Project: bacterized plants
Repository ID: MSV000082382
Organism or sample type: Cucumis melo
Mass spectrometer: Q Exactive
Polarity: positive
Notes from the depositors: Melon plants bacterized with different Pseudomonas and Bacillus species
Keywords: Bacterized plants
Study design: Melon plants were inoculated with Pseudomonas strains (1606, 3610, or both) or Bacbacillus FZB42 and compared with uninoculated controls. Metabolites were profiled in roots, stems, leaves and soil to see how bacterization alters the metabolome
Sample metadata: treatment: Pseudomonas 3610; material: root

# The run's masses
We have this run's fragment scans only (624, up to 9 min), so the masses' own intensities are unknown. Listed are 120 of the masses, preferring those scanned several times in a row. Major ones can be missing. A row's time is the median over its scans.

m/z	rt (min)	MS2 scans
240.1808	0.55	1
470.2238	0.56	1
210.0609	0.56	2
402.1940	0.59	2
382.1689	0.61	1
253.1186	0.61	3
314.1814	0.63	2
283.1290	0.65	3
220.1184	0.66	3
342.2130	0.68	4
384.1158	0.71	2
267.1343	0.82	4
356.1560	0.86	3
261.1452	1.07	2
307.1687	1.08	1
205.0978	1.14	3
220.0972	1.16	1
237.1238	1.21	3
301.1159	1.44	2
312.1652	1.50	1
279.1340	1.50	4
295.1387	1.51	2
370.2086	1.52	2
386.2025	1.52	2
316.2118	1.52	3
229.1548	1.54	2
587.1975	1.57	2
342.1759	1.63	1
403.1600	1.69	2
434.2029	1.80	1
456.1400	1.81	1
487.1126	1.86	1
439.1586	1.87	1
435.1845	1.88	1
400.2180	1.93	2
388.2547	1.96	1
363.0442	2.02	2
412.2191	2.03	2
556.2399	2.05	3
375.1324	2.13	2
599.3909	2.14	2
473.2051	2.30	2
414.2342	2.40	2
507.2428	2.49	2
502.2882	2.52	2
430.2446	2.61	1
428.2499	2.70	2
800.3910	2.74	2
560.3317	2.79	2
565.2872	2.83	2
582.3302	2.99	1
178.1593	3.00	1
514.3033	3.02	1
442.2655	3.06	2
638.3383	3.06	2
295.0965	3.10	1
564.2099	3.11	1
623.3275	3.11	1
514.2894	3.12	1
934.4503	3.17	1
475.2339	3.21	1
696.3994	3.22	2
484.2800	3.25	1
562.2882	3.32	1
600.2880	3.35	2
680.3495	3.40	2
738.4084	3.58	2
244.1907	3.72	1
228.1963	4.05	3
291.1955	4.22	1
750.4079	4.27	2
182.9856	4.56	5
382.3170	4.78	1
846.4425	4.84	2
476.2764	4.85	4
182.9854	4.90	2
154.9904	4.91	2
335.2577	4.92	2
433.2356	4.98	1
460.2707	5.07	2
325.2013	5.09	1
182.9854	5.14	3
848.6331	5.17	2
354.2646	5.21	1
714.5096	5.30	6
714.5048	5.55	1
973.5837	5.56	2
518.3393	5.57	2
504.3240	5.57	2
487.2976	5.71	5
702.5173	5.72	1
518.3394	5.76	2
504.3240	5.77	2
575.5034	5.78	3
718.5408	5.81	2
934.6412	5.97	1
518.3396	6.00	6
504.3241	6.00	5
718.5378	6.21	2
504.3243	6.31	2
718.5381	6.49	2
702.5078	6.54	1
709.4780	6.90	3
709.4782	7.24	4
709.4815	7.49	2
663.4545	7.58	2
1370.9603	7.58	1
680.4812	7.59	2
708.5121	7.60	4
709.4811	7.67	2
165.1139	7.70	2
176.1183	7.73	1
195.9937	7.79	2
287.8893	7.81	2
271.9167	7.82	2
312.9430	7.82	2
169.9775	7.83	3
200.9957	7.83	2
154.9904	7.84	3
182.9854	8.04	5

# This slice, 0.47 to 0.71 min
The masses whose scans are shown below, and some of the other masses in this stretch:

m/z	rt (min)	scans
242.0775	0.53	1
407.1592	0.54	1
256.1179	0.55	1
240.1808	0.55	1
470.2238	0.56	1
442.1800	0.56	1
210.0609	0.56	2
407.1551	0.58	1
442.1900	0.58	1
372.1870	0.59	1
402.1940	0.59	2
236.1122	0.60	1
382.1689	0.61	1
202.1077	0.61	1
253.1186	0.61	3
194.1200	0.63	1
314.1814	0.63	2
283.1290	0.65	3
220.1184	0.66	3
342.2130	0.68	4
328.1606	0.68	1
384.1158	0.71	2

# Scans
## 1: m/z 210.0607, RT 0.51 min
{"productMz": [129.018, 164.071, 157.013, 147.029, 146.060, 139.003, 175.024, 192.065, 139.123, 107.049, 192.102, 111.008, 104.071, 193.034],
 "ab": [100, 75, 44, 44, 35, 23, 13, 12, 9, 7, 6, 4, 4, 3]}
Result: [M+NH4]+ of C6H8O7; best candidate, uncertain: Citric acid, O=C(O)CC(O)(CC(=O)O)C(=O)O. Estimated probability 0.65. Class: Carboxylic acids and derivatives.
Structure candidates for C6H8O7 [M+NH4]+, most likely first:
- Citric acid, O=C(O)CC(O)(CC(=O)O)C(=O)O: 65%
- 2-(dioxiran-3-ylmethyl)-2-hydroxybutanedioic acid, O=C(O)CC(O)(CC1OO1)C(=O)O: 11%
- 2-[(3R)-3,5,5-trihydroxy-2-oxooxolan-3-yl]acetic acid, O=C(O)CC1(O)CC(O)(O)OC1=O: 6%
- 1-hydroxypropane-1,1,3-tricarboxylic acid, O=C(O)CCC(O)(C(=O)O)C(=O)O: 5%
- other: 13%
Peak formulas, by exact mass:
- 111.008 C5H3O3+
- 129.018 C5H5O4+
- 147.029 C5H7O5+ (CH5NO2 lost)
- 157.013 C6H5O5+ (2 H2O + NH3 lost)
- 175.024 C6H7O6+ (H2O + NH3 lost)

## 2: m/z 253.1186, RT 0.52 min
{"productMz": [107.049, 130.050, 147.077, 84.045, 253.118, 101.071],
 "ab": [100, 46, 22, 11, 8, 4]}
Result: Likely formula C12H16N2O4 ([M+H]+, ion C12H17N2O4+). Estimated probability 0.99. Class: Carboxylic acids and derivatives.
Structure candidates for C12H16N2O4 [M+H]+, most likely first:
- NC(CCC(=O)NCc1ccc(O)cc1)C(=O)O: 42%
- NC(CCC(=O)NCc1ccccc1O)C(=O)O: 7%
- other: 51%
Peak formulas, by exact mass:
- 84.045 C4H6NO+ (C8H11NO3 lost)
- 107.049 C7H7O+ (C5H10N2O3 lost)
- 130.050 C5H8NO3+ (C7H9NO lost)
- 147.077 C5H11N2O3+ (C7H6O lost)
- 253.118 precursor

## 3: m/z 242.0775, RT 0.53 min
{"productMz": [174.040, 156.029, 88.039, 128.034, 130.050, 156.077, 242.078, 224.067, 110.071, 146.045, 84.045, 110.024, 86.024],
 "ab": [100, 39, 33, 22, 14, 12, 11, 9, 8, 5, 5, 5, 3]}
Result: Likely formula C9H11N3O5 ([M+H]+, ion C9H12N3O5+). Estimated probability 0.86. Class: Carboxylic acids and derivatives.
Peak formulas, by exact mass:
- 84.045 C4H6NO+ (C5H6N2O4 lost)
- 88.039 C3H6NO2+ (C6H6N2O3 lost)
- 110.024 C5H4NO2+ (C4H8N2O3 lost)
- 110.071 C5H8N3+ (C4H4O5 lost)
- 128.034 C5H6NO3+ (C4H6N2O2 lost)
- 130.050 C5H8NO3+ (C4H4N2O2 lost)
- 146.045 C5H8NO4+ (C4H4N2O lost)
- 156.029 C6H6NO4+ (C3H6N2O lost)
- 156.077 C6H10N3O2+ (C3H2O3 lost)
- 174.040 C6H8NO5+ (C3H4N2 lost)
- 224.067 C9H10N3O4+ (H2O lost)
- 242.078 precursor

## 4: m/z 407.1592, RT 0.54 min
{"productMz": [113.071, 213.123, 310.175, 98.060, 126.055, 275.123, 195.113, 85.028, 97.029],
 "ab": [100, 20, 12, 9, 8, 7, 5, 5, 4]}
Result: Low-mass fragments fit 126.055 C6H8NO2+, 113.071 C5H9N2O+, 98.060 C5H8NO+.

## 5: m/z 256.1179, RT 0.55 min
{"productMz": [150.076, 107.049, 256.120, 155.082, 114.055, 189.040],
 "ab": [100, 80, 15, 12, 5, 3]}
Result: Likely formula C12H17NO5 ([M+H]+, ion C12H18NO5+). Estimated probability 0.73.
Peak formulas, by exact mass:
- 107.049 C7H7O+ (C5H11NO4 lost)
- 114.055 C5H8NO2+ (C7H10O3 lost)
- 150.076 C5H12NO4+ (C7H6O lost)
- 256.120 precursor

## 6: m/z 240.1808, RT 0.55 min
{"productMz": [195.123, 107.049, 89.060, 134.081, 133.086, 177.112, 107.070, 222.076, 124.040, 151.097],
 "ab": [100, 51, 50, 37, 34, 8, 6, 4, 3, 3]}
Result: Likely formula C10H22O5 ([M+NH4]+, ion C10H26NO5+). Estimated probability 0.88. Class: Organooxygen compounds. This scan alone may not settle the call.
Structure candidates for C10H22O5 [M+NH4]+, most likely first:
- 3,6,9,12-Tetraoxatetradecan-1-ol, CCOCCOCCOCCOCCO: 39%
- other: 61%
Peak formulas, by exact mass:
- 89.060 C4H9O2+
- 107.049 C7H7O+
- 107.070 C4H11O3+ (C6H15NO2 lost)
- 177.112 C8H17O4+
- 195.123 C8H19O5+ (C2H7N lost)

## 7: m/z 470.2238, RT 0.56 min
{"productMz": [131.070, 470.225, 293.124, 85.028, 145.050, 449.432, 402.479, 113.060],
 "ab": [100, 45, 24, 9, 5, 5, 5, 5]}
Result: Likely formula C19H32O12 ([M+NH4]+, ion C19H36NO12+). Estimated probability 0.72.
Peak formulas, by exact mass:
- 85.028 C4H5O2+
- 113.060 C6H9O2+
- 131.070 C6H11O3+
- 145.050 C6H9O4+
- 293.124 C12H21O8+ (C7H15NO4 lost)
- 470.225 precursor

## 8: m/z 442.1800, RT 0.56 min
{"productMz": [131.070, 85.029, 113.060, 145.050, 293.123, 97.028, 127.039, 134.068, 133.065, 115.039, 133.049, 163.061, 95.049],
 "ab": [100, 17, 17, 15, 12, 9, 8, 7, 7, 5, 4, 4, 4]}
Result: Low-mass fragments fit 131.070 C6H11O3+, 127.039 C6H7O3+, 113.060 C6H9O2+, 97.028 C5H5O2+, 85.029 C4H5O2+.

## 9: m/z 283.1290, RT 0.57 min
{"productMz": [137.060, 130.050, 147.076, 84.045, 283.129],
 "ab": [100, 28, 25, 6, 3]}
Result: Likely formula C13H18N2O5 ([M+H]+, ion C13H19N2O5+). Estimated probability 1.00. Class: Carboxylic acids and derivatives.
Structure candidates for C13H18N2O5 [M+H]+, most likely first:
- COc1cc(CNC(CCC(N)=O)C(=O)O)ccc1O: 13%
- COc1cc(CNC(=O)CCC(N)C(=O)O)ccc1O (in silico): 6%
- other: 81%
Peak formulas, by exact mass:
- 84.045 C4H6NO+ (C9H13NO4 lost)
- 130.050 C5H8NO3+ (C8H11NO2 lost)
- 137.060 C8H9O2+ (C5H10N2O3 lost)
- 147.076 C5H11N2O3+ (C8H8O2 lost)
- 283.129 precursor

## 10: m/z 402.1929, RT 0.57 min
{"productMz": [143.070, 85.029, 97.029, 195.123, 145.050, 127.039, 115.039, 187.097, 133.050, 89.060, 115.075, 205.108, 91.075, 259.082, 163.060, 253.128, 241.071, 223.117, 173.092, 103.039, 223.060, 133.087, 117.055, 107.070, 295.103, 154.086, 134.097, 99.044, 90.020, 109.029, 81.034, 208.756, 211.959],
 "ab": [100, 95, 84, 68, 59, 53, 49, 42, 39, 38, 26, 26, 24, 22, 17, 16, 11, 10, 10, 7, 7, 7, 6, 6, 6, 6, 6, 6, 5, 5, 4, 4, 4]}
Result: Low-mass fragments fit 173.092 C7H13N2O3+, 154.086 C8H12NO2+, 143.070 C7H11O3+, 134.097 C9H12N+, 133.087 C6H13O3+, 127.039 C6H7O3+, 117.055 C5H9O3+, 115.075 C6H11O2+, 115.039 C5H7O3+, 107.070 C4H11O3+, 103.039 C4H7O3+, 99.044 C5H7O2+, 97.029 C5H5O2+, 91.075 C4H11O2+, 89.060 C4H9O2+, 85.029 C4H5O2+. Possible markers: 89.060 (polyethylene glycol unit). Ranked ion formulas (unconfirmed): C22H28NO6+, score 0.42.

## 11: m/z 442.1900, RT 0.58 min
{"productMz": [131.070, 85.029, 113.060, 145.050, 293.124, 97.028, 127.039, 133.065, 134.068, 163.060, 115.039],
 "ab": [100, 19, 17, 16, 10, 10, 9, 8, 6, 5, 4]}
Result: Likely formula C17H28O12 ([M+NH4]+, ion C17H32NO12+). Estimated probability 0.99.
Peak formulas, by exact mass:
- 85.029 C4H5O2+
- 97.028 C5H5O2+
- 113.060 C6H9O2+
- 115.039 C5H7O3+
- 127.039 C6H7O3+
- 131.070 C6H11O3+
- 133.065 C9H9O+
- 145.050 C6H9O4+
- 163.060 C6H11O5+
- 293.124 C12H21O8+ (C5H11NO4 lost)

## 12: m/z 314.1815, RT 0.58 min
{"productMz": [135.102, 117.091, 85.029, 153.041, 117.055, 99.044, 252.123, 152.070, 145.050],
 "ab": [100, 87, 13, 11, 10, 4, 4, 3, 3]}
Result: Tentative composition C12H28NO8+. Estimated probability 0.60.
Peak formulas, by exact mass:
- 85.029 C4H5O2+
- 99.044 C5H7O2+
- 117.055 C5H9O3+
- 117.091 C6H13O2+ (C6H15NO6 lost)
- 135.102 C6H15O3+ (C6H13NO5 lost)

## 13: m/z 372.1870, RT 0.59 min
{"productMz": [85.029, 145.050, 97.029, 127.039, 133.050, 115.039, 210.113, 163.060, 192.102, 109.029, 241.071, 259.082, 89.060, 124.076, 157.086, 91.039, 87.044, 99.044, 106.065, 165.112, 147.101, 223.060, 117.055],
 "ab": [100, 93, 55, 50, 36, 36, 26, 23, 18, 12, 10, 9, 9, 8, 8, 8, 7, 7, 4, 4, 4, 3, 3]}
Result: Ion formula C14H30NO10+; adduct and structure open. Estimated probability 0.96. Class: Organooxygen compounds.
Peak formulas, by exact mass:
- 85.029 C4H5O2+
- 87.044 C4H7O2+
- 89.060 C4H9O2+
- 91.039 C3H7O3+
- 97.029 C5H5O2+
- 99.044 C5H7O2+
- 109.029 C6H5O2+
- 115.039 C5H7O3+
- 127.039 C6H7O3+
- 133.050 C5H9O4+
- 145.050 C6H9O4+
- 157.086 C8H13O3+
- 163.060 C6H11O5+
- 192.102 C11H14NO2+
- 210.113 C11H16NO3+
- 241.071 C11H13O6+
- 259.082 C11H15O7+

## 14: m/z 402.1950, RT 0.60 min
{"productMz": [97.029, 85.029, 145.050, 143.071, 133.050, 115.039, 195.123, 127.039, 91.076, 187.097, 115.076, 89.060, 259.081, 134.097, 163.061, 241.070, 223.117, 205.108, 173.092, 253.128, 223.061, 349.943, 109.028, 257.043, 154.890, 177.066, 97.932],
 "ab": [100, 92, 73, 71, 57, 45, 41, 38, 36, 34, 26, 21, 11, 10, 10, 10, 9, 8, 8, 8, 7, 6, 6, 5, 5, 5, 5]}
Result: Low-mass fragments fit 173.092 C7H13N2O3+, 143.071 C7H11O3+, 134.097 C9H12N+, 127.039 C6H7O3+, 115.076 C6H11O2+, 115.039 C5H7O3+, 109.028 C6H5O2+, 97.029 C5H5O2+, 91.076 C4H11O2+, 89.060 C4H9O2+, 85.029 C4H5O2+. Possible markers: 89.060 (polyethylene glycol unit). Ranked ion formulas (unconfirmed): C19H32NO6S+, score 0.49.

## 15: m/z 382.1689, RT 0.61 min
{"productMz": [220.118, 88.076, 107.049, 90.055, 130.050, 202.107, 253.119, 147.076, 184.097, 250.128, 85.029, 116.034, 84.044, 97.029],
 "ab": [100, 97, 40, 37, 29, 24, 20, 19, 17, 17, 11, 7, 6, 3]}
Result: Ion formula C13H29NNaO10+; adduct and structure open. This ion alone may not settle the call. Estimated probability 0.92.
Peak formulas, by exact mass:
- 84.044 C4H6NO+
- 85.029 C4H5O2+
- 88.076 C4H10NO+
- 90.055 C3H8NO2+
- 107.049 C7H7O+
- 116.034 C4H6NO3+
- 130.050 C5H8NO3+
- 184.097 C9H14NO3+
- 202.107 C9H16NO4+
- 220.118 C9H18NO5+
- 250.128 C10H20NO6+

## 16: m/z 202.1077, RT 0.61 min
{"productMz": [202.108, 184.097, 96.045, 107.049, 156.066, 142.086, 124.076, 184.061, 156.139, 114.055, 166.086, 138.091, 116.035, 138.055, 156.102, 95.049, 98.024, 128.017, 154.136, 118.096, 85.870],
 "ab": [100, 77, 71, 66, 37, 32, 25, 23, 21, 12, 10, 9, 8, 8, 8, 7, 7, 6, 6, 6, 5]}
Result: Ion formula C9H16NO4+; adduct and structure open. Estimated probability 0.99.
Peak formulas, by exact mass:
- 95.049 C6H7O+ (C3H9NO3 lost)
- 96.045 C5H6NO+ (C4H10O3 lost)
- 98.024 C4H4NO2+ (C5H12O2 lost)
- 107.049 C7H7O+
- 114.055 C5H8NO2+ (C4H8O2 lost)
- 116.035 C4H6NO3+ (C5H10O lost)
- 124.076 C7H10NO+ (C2H6O3 lost)
- 138.055 C7H8NO2+
- 138.091 C8H12NO+ (CH2O2 + H2O lost)
- 142.086 C7H12NO2+ (C2H4O2 lost)
- 156.066 C7H10NO3+ (C2H6O lost)
- 156.102 C8H14NO2+ (CH2O2 lost)
- 166.086 C9H12NO2+ (2 H2O lost)
- 184.097 C9H14NO3+ (H2O lost)
- 202.108 precursor

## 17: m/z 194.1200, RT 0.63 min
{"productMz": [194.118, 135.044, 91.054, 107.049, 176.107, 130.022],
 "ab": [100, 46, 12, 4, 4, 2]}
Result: Ion formula C11H16NO2+; adduct and structure open. Estimated probability 0.92.
Peak formulas, by exact mass:
- 91.054 C7H7+ (C4H9NO2 lost)
- 107.049 C7H7O+ (C4H9NO lost)
- 135.044 C8H7O2+ (C3H9N lost)
- 176.107 C11H14NO+ (H2O lost)
- 194.118 precursor

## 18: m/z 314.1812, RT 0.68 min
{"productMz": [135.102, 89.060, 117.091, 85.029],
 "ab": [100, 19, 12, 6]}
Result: Likely formula C12H24O8 ([M+NH4]+, ion C12H28NO8+). Estimated probability 0.97. Class: Organooxygen compounds.
Structure candidates for C12H24O8 [M+NH4]+, most likely first:
- CCOCCOCCOC1OC(CO)C(O)C(O)C1O (in silico): 18%
- other: 82%
Peak formulas, by exact mass:
- 85.029 C4H5O2+
- 89.060 C4H9O2+
- 117.091 C6H13O2+ (C6H15NO6 lost)
- 135.102 C6H15O3+ (C6H13NO5 lost)

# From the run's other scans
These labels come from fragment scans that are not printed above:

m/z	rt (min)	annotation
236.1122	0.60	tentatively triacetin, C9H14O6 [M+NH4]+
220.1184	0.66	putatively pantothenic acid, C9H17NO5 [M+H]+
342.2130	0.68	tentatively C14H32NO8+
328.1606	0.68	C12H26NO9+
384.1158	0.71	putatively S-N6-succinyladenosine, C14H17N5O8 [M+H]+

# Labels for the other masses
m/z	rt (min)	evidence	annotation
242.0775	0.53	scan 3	probably C9H11N3O5 [M+H]+
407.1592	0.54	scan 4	unlabelled
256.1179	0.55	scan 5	probably C12H17NO5 [M+H]+
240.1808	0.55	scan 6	probably C10H22O5 [M+NH4]+
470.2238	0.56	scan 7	probably C19H32O12 [M+NH4]+
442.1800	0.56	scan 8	unlabelled
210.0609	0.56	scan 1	tentatively Citric acid, C6H8O7 [M+NH4]+
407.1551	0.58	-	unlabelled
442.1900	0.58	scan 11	probably C17H28O12 [M+NH4]+
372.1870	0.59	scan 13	C14H30NO10+
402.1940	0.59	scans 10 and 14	unlabelled
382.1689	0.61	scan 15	probably C13H29NNaO10+
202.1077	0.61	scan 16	C9H16NO4+
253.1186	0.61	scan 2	probably C12H16N2O4 [M+H]+
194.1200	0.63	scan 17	C11H16NO2+
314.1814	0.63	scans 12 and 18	probably C12H24O8 [M+NH4]+
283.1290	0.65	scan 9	probably C13H18N2O5 [M+H]+